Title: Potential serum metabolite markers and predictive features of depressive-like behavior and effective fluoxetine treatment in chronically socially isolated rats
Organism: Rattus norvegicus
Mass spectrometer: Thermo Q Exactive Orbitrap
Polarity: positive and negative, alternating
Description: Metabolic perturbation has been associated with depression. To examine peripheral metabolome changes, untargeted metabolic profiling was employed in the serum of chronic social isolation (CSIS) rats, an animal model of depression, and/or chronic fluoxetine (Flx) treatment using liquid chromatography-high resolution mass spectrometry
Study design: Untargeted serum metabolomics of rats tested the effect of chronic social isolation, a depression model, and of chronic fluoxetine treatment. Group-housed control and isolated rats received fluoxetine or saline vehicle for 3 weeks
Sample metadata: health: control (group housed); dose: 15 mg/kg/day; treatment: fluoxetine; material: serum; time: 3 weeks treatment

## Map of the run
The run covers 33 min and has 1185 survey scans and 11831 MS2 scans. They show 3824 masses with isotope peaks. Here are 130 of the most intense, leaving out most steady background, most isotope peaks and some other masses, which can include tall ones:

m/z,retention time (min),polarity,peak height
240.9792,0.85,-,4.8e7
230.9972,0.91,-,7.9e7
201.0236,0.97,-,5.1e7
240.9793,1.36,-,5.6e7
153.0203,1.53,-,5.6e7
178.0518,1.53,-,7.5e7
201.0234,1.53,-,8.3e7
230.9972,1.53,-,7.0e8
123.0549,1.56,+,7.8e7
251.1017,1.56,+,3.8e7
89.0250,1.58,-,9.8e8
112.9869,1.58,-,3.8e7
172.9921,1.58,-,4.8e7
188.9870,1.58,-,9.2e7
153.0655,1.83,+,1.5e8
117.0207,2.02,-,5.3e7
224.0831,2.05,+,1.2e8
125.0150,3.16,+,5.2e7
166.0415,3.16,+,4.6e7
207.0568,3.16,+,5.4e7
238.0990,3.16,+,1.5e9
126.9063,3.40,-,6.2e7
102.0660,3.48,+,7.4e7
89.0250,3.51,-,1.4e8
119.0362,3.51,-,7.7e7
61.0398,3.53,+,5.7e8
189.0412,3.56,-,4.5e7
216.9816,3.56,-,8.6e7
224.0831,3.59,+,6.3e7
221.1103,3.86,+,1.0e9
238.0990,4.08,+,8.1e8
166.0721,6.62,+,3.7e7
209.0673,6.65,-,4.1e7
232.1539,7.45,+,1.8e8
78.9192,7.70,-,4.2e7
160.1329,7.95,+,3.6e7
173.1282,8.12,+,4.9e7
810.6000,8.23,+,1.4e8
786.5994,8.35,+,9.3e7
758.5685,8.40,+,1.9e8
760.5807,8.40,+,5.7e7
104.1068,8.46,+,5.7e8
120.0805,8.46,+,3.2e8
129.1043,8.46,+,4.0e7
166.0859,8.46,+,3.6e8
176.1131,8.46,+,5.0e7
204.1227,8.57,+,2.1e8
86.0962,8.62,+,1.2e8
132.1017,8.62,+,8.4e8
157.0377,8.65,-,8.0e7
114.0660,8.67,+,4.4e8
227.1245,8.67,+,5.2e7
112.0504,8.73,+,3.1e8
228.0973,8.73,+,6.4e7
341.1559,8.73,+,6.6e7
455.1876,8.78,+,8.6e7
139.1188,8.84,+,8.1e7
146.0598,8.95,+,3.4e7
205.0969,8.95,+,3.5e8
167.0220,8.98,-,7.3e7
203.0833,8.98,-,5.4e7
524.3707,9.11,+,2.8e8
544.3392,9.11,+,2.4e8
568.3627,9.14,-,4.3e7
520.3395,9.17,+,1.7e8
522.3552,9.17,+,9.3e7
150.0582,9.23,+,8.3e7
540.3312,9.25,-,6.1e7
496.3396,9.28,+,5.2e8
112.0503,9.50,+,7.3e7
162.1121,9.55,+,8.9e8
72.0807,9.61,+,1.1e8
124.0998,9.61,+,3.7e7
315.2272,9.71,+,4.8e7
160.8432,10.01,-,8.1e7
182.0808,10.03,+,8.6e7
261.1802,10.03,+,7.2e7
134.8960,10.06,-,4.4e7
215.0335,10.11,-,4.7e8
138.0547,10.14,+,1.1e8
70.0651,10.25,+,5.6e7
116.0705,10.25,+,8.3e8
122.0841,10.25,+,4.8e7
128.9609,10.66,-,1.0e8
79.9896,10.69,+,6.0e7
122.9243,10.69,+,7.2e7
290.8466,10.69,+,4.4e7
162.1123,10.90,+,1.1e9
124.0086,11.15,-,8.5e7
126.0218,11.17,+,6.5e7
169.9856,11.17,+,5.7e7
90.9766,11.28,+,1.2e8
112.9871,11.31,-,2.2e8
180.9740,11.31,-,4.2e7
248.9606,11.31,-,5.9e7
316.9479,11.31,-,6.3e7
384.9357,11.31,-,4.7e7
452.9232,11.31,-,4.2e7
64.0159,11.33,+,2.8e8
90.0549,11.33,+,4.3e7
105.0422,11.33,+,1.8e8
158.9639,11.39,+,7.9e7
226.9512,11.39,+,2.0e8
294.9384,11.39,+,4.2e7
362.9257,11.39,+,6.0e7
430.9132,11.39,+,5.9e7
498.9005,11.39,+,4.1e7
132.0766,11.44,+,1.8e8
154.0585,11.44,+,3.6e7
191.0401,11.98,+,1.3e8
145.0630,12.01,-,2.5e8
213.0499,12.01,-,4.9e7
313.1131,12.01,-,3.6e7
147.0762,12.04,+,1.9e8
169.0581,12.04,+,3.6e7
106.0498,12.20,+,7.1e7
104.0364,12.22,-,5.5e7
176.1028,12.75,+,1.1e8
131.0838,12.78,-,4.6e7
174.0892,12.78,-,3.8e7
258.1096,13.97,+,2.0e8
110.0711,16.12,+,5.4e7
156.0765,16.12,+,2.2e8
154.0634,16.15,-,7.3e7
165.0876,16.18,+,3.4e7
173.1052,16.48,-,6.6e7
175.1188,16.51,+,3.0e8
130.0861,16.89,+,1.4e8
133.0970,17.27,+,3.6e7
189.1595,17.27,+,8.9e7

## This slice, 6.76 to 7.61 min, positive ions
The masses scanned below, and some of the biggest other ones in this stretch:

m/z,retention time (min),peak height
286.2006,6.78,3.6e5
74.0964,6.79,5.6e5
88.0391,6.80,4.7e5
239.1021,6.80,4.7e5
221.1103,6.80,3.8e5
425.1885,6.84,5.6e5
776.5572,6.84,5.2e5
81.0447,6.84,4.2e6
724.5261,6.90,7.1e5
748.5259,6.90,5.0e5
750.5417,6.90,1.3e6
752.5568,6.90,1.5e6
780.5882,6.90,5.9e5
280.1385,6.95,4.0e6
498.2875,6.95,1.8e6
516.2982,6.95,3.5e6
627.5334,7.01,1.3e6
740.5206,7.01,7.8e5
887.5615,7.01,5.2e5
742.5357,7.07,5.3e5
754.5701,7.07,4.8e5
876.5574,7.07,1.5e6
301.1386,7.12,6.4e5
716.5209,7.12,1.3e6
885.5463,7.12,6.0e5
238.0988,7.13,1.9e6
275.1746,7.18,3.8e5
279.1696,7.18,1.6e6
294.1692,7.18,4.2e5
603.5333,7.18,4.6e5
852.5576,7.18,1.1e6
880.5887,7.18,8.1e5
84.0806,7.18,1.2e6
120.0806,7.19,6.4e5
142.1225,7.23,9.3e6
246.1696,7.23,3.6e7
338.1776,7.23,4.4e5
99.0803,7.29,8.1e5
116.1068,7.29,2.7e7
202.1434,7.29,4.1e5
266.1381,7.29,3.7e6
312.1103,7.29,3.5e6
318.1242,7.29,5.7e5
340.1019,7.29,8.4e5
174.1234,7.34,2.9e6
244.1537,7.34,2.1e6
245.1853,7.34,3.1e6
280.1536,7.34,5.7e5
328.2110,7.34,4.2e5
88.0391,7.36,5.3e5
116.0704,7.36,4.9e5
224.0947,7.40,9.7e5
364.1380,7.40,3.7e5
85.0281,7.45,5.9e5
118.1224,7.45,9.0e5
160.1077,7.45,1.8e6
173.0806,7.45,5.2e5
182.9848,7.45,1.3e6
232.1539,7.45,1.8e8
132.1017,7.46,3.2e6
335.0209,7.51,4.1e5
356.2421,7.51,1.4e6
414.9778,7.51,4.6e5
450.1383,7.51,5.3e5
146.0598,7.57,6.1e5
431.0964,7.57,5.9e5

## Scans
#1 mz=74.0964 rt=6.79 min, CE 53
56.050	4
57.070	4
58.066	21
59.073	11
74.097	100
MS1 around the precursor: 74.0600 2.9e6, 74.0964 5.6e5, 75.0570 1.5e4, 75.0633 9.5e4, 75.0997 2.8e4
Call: Ion formula C4H12N+; adduct and structure open. Class: Organonitrogen compounds. The spectrum may be mixed.
Peak formulas, by exact mass:
- m/z 57.070 C4H9+ (NH3 lost)
- m/z 58.066 C3H8N+ (CH4 lost)
- m/z 74.097 C4H12N+ precursor

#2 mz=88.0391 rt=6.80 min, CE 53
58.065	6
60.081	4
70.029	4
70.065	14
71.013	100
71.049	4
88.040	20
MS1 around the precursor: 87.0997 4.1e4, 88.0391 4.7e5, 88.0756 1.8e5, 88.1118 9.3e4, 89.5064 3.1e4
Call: Ion formula C3H6NO2+; adduct and structure open.
Peak formulas, by exact mass:
- m/z 70.029 C3H4NO+ (H2O lost)
- m/z 71.013 C3H3O2+ (NH3 lost)
- m/z 88.040 C3H6NO2+ precursor

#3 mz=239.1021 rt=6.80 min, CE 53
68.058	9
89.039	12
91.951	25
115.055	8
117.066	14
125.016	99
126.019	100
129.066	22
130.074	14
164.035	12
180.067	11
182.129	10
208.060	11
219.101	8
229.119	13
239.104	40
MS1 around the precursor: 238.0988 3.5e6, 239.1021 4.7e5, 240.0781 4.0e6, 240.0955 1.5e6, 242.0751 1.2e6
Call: Ion formula C13H17ClNO+; adduct and structure open. The selected precursor is its M+1 isotope peak.

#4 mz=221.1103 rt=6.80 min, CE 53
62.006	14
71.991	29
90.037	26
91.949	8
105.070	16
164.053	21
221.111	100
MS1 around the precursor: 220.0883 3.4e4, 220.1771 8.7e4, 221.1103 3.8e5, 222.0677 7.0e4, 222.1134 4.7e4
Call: Xylazine, Cc1cccc(C)c1NC1=NCCCS1 or a close isomer (C12H16N2S, [M+H]+). Class: Benzene and substituted derivatives.
Possible structures for C12H16N2S [M+H]+ (probability):
- Xylazine, Cc1cccc(C)c1NC1=NCCCS1 0.48
- none of these 0.52
Peak formulas, by exact mass:
- m/z 62.006 CH4NS+ (C11H13N lost)
- m/z 71.991 C2H2NS+ (C10H15N lost)
- m/z 90.037 C3H8NS+ (C9H9N lost)
- m/z 105.070 C8H9+ (C4H8N2S lost)
- m/z 164.053 C9H10NS+ (C3H7N lost)
- m/z 221.111 C12H17N2S+ precursor

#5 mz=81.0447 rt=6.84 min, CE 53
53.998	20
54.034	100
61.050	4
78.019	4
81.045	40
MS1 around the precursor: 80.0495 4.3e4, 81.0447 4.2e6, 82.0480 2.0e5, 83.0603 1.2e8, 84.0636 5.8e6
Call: Ion formula C4H5N2+; adduct and structure open.
Possible structures for C4H4N2 [M+H]+ (probability):
- Pyrimidine, c1cncnc1 0.08
- Pyrazine, c1cnccn1 0.08
- none of these 0.84
Peak formulas, by exact mass:
- m/z 54.034 C3H4N+ (HCN lost)
- m/z 81.045 C4H5N2+ precursor

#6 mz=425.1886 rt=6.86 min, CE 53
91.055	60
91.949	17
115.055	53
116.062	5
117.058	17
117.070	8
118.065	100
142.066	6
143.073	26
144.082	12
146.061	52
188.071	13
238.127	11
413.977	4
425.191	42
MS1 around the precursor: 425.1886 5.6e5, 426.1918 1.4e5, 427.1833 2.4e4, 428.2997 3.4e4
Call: Ion formula probably C24H29N2O3S+.
Peak formulas, by exact mass:
- m/z 91.055 C7H7+
- m/z 115.055 C9H7+
- m/z 117.070 C9H9+
- m/z 118.065 C8H8N+
- m/z 142.066 C10H8N+
- m/z 143.073 C10H9N+•
- m/z 144.082 C10H10N+
- m/z 146.061 C9H8NO+
- m/z 188.071 C11H10NO2+
- m/z 238.127 C13H20NOS+ (C11H9NO2 lost)
- m/z 425.191 C24H29N2O3S+ precursor

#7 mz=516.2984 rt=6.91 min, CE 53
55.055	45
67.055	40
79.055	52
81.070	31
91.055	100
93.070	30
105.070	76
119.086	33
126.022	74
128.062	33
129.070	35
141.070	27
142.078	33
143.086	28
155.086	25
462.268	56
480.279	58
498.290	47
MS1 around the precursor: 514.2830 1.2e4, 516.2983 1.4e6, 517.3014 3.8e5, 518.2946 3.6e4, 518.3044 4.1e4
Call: [M+H]+ of C26H45NO7S; a weak lead is taurohyocholic acid, CC(CCC(=O)NCCS(=O)(=O)O)C1CCC2C3C(O)C(O)C4CC(O)CCC4(C)C3CCC12C or something close to it. Class: Steroids and steroid derivatives.
Peak formulas, by exact mass:
- m/z 55.055 C4H7+
- m/z 67.055 C5H7+
- m/z 79.055 C6H7+
- m/z 81.070 C6H9+
- m/z 91.055 C7H7+
- m/z 93.070 C7H9+
- m/z 105.070 C8H9+
- m/z 119.086 C9H11+
- m/z 126.022 C2H8NO3S+
- m/z 128.062 C10H8+•
- m/z 129.070 C10H9+
- m/z 141.070 C11H9+
- m/z 142.078 C11H10+•
- m/z 143.086 C11H11+
- m/z 155.086 C12H11+
- m/z 462.268 C26H40NO4S+ (3 H2O lost)
- m/z 480.279 C26H42NO5S+ (2 H2O lost)
- m/z 498.290 C26H44NO6S+ (H2O lost)

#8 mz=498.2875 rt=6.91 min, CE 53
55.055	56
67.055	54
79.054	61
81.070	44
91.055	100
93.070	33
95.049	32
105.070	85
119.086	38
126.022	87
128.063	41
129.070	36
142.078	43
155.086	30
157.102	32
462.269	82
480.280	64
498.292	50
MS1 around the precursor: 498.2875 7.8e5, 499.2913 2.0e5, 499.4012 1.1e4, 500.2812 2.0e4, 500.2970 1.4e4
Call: Ion formula C26H44NO6S+; adduct and structure open. Class: Steroids and steroid derivatives.
Peak formulas, by exact mass:
- m/z 55.055 C4H7+
- m/z 67.055 C5H7+
- m/z 79.054 C6H7+
- m/z 81.070 C6H9+
- m/z 91.055 C7H7+
- m/z 93.070 C7H9+
- m/z 95.049 C6H7O+
- m/z 105.070 C8H9+
- m/z 119.086 C9H11+
- m/z 126.022 C2H8NO3S+
- m/z 128.063 C10H8+•
- m/z 129.070 C10H9+
- m/z 142.078 C11H10+•
- m/z 155.086 C12H11+
- m/z 157.102 C12H13+
- m/z 462.269 C26H40NO4S+ (2 H2O lost)
- m/z 480.280 C26H42NO5S+ (H2O lost)
- m/z 498.292 C26H44NO6S+ precursor

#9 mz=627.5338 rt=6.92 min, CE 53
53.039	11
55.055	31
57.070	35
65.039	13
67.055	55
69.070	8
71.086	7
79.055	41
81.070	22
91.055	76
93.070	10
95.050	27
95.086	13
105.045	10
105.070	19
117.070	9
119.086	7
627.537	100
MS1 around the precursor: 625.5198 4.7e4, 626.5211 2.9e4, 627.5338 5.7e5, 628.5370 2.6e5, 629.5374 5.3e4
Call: The ion is best explained as C41H71O4+.
Peak formulas, by exact mass:
- m/z 53.039 C4H5+
- m/z 55.055 C4H7+
- m/z 57.070 C4H9+
- m/z 65.039 C5H5+
- m/z 67.055 C5H7+
- m/z 69.070 C5H9+
- m/z 71.086 C5H11+
- m/z 79.055 C6H7+
- m/z 81.070 C6H9+
- m/z 91.055 C7H7+
- m/z 93.070 C7H9+
- m/z 95.050 C6H7O+
- m/z 95.086 C7H11+
- m/z 105.070 C8H9+
- m/z 117.070 C9H9+
- m/z 119.086 C9H11+
- m/z 627.537 C41H71O4+ precursor

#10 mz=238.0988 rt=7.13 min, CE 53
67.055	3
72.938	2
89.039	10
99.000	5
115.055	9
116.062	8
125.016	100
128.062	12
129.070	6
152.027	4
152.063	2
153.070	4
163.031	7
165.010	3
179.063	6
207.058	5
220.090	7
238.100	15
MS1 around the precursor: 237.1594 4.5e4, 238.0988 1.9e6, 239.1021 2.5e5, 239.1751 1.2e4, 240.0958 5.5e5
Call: Putatively Ketamine (C13H16ClNO, [M+H]+): CNC1(c2ccccc2Cl)CCCCC1=O. Class: Benzenoids > Benzene and substituted derivatives.
Peak formulas, by exact mass:
- m/z 67.055 C5H7+ (C8H10ClNO lost)
- m/z 89.039 C7H5+ (C6H12ClNO lost)
- m/z 99.000 C5H4Cl+ (C8H13NO lost)
- m/z 115.055 C9H7+ (C4H10ClNO lost)
- m/z 125.016 C7H6Cl+ chlorobenzyl
- m/z 128.062 C10H8+•
- m/z 129.070 C10H9+ (C3H8ClNO lost)
- m/z 152.027 C8H7ClN+ (C5H10O lost)
- m/z 163.031 C10H8Cl+ (C3H9NO lost)
- m/z 165.010 C9H6ClO+ (C4H11N lost)
- m/z 238.100 C13H17ClNO+ precursor

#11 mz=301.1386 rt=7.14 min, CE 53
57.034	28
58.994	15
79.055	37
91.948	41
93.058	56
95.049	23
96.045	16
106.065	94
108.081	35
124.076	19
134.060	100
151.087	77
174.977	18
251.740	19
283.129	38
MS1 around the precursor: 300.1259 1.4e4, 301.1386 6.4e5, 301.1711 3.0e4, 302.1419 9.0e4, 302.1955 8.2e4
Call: C13H21N2O6+; most likely C13H20N2O6 as [M+H]+. No structure assigned.
Peak formulas, by exact mass:
- m/z 57.034 C3H5O+
- m/z 79.055 C6H7+
- m/z 93.058 C6H7N+•
- m/z 95.049 C6H7O+
- m/z 96.045 C5H6NO+
- m/z 106.065 C7H8N+ (C6H13NO6 lost)
- m/z 108.081 C7H10N+ (C6H11NO6 lost)
- m/z 124.076 C7H10NO+ (C6H11NO5 lost)
- m/z 134.060 C8H8NO+ (C5H13NO5 lost)
- m/z 151.087 C8H11N2O+ (C5H10O5 lost)
- m/z 283.129 C13H19N2O5+ (H2O lost)

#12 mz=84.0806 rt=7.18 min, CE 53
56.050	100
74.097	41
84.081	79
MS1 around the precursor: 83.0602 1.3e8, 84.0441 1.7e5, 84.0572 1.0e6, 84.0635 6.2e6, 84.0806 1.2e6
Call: Ion formula C5H10N+; adduct and structure open.
Possible structures for C5H11NO [M+H-H2O]+ (probability):
- N-Butylformamide, CCCCNC=O 0.17
- Diethylformamide, CCN(C=O)CC 0.03
- none of these 0.80
Peak formulas, by exact mass:
- m/z 56.050 C3H6N+ (C2H4 lost)
- m/z 84.081 C5H10N+ precursor

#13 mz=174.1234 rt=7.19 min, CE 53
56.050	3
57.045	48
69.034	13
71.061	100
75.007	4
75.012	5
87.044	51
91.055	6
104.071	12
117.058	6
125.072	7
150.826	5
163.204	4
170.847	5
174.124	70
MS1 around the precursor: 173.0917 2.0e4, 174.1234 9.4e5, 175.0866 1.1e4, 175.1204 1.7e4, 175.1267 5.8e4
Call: C7H16N3O2+; most likely C7H15N3O2 as [M+H]+. No structure assigned. Class: Carboxylic acids and derivatives.
Possible structures for C7H15N3O2 [M+H]+ (probability):
- CN=C(NC)NCCCC(=O)O (in silico) 0.21
- none of these 0.79
Peak formulas, by exact mass:
- m/z 57.045 C2H5N2+ (C5H11NO2 lost)
- m/z 69.034 C4H5O+ (C3H11N3O lost)
- m/z 71.061 C3H7N2+ (C4H9NO2 lost)
- m/z 87.044 C4H7O2+ (C3H9N3 lost)
- m/z 104.071 C4H10NO2+ (C3H6N2 lost)
- m/z 125.072 C6H9N2O+
- m/z 174.124 C7H16N3O2+ precursor

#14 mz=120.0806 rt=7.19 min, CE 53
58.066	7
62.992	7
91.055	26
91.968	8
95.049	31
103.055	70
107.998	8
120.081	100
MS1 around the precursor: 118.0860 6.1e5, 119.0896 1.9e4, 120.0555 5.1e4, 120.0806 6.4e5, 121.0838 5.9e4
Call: Ion formula C8H10N+; adduct and structure open. Possibly formed in the source.
Peak formulas, by exact mass:
- m/z 91.055 C7H7+ (CH3N lost)
- m/z 103.055 C8H7+ (NH3 lost)
- m/z 120.081 C8H10N+ precursor

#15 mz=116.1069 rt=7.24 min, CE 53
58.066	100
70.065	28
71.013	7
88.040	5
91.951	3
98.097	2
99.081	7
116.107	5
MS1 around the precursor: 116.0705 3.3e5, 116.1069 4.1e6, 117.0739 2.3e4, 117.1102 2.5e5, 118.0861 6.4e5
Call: Ion formula C6H14NO+; adduct and structure open.
Peak formulas, by exact mass:
- m/z 58.066 C3H8N+ (C3H6O lost)
- m/z 70.065 C4H8N+ (C2H6O lost)
- m/z 99.081 C6H11O+ (NH3 lost)
- m/z 116.107 C6H14NO+ precursor

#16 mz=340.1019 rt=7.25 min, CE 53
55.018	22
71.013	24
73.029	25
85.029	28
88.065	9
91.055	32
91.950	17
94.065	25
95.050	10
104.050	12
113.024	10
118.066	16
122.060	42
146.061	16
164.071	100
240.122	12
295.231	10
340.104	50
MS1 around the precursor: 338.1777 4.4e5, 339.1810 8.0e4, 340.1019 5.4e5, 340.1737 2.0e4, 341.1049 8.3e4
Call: C15H18NO8+; most likely C15H17NO8 as [M+H]+. No structure assigned. Class: Organooxygen compounds.
Possible structures for C15H17NO8 [M+H]+ (probability):
- O=C1CCc2cc(OC3OC(C(=O)O)C(O)C(O)C3O)ccc2N1 0.11
- O=C1CCc2cccc(OC3OC(C(=O)O)C(O)C(O)C3O)c2N1 (in silico) 0.04
- none of these 0.85
Peak formulas, by exact mass:
- m/z 55.018 C3H3O+
- m/z 71.013 C3H3O2+
- m/z 73.029 C3H5O2+
- m/z 85.029 C4H5O2+
- m/z 91.055 C7H7+
- m/z 94.065 C6H8N+
- m/z 95.050 C6H7O+
- m/z 104.050 C7H6N+
- m/z 113.024 C5H5O3+
- m/z 118.066 C8H8N+
- m/z 122.060 C7H8NO+
- m/z 146.061 C9H8NO+ (C6H10O7 lost)
- m/z 164.071 C9H10NO2+ (C6H8O6 lost)
- m/z 340.104 C15H18NO8+ precursor

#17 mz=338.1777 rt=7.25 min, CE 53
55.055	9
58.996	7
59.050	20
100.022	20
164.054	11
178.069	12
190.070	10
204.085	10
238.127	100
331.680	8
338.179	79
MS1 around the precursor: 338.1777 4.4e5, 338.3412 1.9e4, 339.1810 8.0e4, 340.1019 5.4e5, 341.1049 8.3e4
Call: C18H28NO3S+ fits the precursor's mass; [M+H]+ of C18H27NO3S. Structure not assigned.
Peak formulas, by exact mass:
- m/z 55.055 C4H7+
- m/z 58.996 C2H3S+
- m/z 59.050 C3H7O+
- m/z 100.022 C4H6NS+
- m/z 164.054 C9H10NS+ (C9H18O3 lost)
- m/z 178.069 C10H12NS+ (C8H16O3 lost)
- m/z 204.085 C12H14NS+ (C6H14O3 lost)
- m/z 238.127 C13H20NOS+ (C5H8O2 lost)
- m/z 338.179 C18H28NO3S+ precursor

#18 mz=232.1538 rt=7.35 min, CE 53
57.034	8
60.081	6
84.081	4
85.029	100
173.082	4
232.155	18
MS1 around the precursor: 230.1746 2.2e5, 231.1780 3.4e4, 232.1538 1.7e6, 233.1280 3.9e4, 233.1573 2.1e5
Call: Ion formula C11H22NO4+; adduct and structure open. Class: Fatty Acyls.
Peak formulas, by exact mass:
- m/z 57.034 C3H5O+ (C8H17NO3 lost)
- m/z 60.081 C3H10N+ (C8H12O4 lost)
- m/z 84.081 C5H10N+ (C6H12O4 lost)
- m/z 85.029 C4H5O2+ (C7H17NO2 lost)
- m/z 173.082 C8H13O4+ (C3H9N lost)
- m/z 232.155 C11H22NO4+ precursor

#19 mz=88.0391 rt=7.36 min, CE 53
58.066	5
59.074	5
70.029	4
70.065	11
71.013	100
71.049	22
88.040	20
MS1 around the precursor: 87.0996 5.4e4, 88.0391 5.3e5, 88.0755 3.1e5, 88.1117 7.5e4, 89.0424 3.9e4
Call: Ion formula C3H6NO2+; adduct and structure open. Possibly formed in the source.
Peak formulas, by exact mass:
- m/z 71.013 C3H3O2+ (NH3 lost)
- m/z 88.040 C3H6NO2+ precursor

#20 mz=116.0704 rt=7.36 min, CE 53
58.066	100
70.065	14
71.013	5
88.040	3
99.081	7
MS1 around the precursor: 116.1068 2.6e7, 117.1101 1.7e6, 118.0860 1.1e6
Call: C5H10NO2+; most likely C5H9NO2 as [M+H]+. No structure assigned.
Peak formulas, by exact mass:
- m/z 58.066 C3H8N+ (C2H2O2 lost)
- m/z 70.065 C4H8N+ (CH2O2 lost)
- m/z 71.013 C3H3O2+ (C2H7N lost)

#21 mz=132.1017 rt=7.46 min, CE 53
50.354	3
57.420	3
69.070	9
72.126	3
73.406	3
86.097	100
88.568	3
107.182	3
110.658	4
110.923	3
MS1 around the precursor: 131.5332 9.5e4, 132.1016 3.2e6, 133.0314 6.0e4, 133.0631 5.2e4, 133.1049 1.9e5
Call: C6H14NO2+; most likely C6H13NO2 as [M+H]+. No structure assigned. Class: Carboxylic acids and derivatives.
Peak formulas, by exact mass:
- m/z 69.070 C5H9+ (CH5NO2 lost)
- m/z 86.097 C5H12N+ (CH2O2 lost)

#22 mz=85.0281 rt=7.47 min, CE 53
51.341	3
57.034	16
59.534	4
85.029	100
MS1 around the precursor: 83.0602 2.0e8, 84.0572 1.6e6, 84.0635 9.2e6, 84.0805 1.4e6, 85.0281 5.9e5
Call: Ion formula C4H5O2+; adduct and structure open. This scan alone may not settle the call.
Possible structures for C4H4O2 [M+H]+ (probability):
- 2(5H)-Furanone, O=C1C=CCO1 0.08
- 3-methylcyclopropane-1,2-dione, CC1C(=O)C1=O 0.05
- none of these 0.87
Peak formulas, by exact mass:
- m/z 57.034 C3H5O+ (CO lost)
- m/z 85.029 C4H5O2+ precursor

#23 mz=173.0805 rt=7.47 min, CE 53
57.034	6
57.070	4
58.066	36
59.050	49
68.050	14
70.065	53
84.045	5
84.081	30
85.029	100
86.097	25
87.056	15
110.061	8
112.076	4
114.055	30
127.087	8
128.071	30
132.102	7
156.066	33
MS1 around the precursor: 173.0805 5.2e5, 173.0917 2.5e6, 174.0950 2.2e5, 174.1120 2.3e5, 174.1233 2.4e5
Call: Unassigned. The spectrum may be mixed.

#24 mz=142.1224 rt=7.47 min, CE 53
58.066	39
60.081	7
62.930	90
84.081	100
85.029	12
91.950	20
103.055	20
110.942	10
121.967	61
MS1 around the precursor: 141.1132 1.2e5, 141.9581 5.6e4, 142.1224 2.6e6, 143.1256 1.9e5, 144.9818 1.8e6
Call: Ion formula C8H16NO+; adduct and structure open. Much of the strong signal is not assigned to this ion.

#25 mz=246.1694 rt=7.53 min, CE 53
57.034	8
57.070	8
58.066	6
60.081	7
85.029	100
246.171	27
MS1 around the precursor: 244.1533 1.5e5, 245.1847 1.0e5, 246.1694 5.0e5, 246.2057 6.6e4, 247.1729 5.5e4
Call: Ion formula C12H24NO4+; adduct and structure open. Class: Fatty Acyls.
Peak formulas, by exact mass:
- m/z 57.034 C3H5O+ (C9H19NO3 lost)
- m/z 57.070 C4H9+ (C8H15NO4 lost)
- m/z 58.066 C3H8N+ (C9H16O4 lost)
- m/z 60.081 C3H10N+ (C9H14O4 lost)
- m/z 85.029 C4H5O2+ (C8H19NO2 lost)
- m/z 246.171 C12H24NO4+ precursor

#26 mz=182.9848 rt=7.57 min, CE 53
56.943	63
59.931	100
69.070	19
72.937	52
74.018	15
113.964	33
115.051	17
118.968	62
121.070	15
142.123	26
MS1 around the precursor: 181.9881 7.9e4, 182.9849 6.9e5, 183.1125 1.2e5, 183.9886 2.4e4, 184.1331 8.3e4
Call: Reads as inorganic or metal-containing ion.

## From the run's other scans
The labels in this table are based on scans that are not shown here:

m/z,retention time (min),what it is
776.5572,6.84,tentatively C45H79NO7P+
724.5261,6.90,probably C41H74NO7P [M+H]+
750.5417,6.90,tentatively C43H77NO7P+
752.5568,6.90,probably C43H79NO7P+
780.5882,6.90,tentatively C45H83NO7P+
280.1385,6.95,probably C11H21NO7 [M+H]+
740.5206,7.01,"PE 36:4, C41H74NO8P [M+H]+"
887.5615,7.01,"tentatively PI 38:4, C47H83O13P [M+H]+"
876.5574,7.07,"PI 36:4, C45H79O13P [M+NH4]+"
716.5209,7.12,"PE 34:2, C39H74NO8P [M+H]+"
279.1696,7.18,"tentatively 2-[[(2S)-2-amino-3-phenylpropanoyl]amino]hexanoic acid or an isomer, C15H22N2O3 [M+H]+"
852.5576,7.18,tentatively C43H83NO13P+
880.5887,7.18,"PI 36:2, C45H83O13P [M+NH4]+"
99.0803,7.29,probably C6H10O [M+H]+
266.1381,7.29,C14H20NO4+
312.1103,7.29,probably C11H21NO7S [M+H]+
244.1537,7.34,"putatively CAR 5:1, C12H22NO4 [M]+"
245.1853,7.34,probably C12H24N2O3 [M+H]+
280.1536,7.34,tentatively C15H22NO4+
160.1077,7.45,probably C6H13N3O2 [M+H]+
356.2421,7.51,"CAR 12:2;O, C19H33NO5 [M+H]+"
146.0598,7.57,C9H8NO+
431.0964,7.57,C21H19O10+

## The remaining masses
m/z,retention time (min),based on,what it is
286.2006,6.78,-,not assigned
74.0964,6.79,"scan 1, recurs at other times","C4H12N+ (the spectrum may be mixed) (perhaps background, or a peak's tail)"
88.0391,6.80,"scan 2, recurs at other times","C3H6NO2+ (perhaps background, or a peak's tail)"
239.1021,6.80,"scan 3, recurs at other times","perhaps an isotope peak of C13H17ClNO+ (perhaps background, or a peak's tail)"
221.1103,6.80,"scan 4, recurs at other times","Xylazine or an isomer, C12H16N2S [M+H]+ (perhaps background, or a peak's tail)"
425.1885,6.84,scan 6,tentatively C24H29N2O3S+
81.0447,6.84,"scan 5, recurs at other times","C4H5N2+ (perhaps background, or a peak's tail)"
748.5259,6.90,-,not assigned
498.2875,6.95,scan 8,C26H44NO6S+
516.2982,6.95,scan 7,"tentatively taurohyocholic acid or an isomer, C26H45NO7S [M+H]+"
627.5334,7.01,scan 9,C41H71O4+
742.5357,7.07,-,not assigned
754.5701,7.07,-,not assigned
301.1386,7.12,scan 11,probably C13H20N2O6 [M+H]+
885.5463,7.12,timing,probably [M+Na]+ of the molecule that gives 880.5887 (PI 36:2)
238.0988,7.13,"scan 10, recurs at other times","putatively Ketamine, C13H16ClNO [M+H]+ (perhaps background, or a peak's tail)"
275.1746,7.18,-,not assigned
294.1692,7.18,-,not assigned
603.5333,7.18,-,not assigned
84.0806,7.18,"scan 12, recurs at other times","C5H10N+ (perhaps background, or a peak's tail)"
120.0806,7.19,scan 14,C8H10N+
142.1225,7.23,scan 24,probably C8H16NO+ (the spectrum may be mixed)
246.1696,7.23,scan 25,C12H24NO4+
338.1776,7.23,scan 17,probably C18H27NO3S [M+H]+
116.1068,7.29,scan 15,C6H14NO+
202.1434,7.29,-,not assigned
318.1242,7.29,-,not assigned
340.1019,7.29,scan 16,probably C15H17NO8 [M+H]+
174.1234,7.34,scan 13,probably C7H15N3O2 [M+H]+
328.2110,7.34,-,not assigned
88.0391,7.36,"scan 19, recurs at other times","probably C3H6NO2+ (perhaps background, or a peak's tail)"
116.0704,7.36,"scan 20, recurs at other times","probably C5H9NO2 [M+H]+ (perhaps background, or a peak's tail)"
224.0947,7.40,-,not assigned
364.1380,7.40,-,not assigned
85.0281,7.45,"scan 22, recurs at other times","probably C4H5O2+ (perhaps background, or a peak's tail)"
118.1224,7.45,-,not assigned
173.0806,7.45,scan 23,not assigned
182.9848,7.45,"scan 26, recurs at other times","probably an inorganic or metal-containing ion (perhaps background, or a peak's tail)"
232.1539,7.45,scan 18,C11H22NO4+
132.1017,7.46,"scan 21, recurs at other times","probably C6H13NO2 [M+H]+ (perhaps background, or a peak's tail)"
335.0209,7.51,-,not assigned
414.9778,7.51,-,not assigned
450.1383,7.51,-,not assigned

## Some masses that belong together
- At 7.18 min, 2 masses probably come from one molecule, PI 36:2 (C45H83O13P): 880.5887 [M+NH4]+ and 885.5463 [M+Na]+.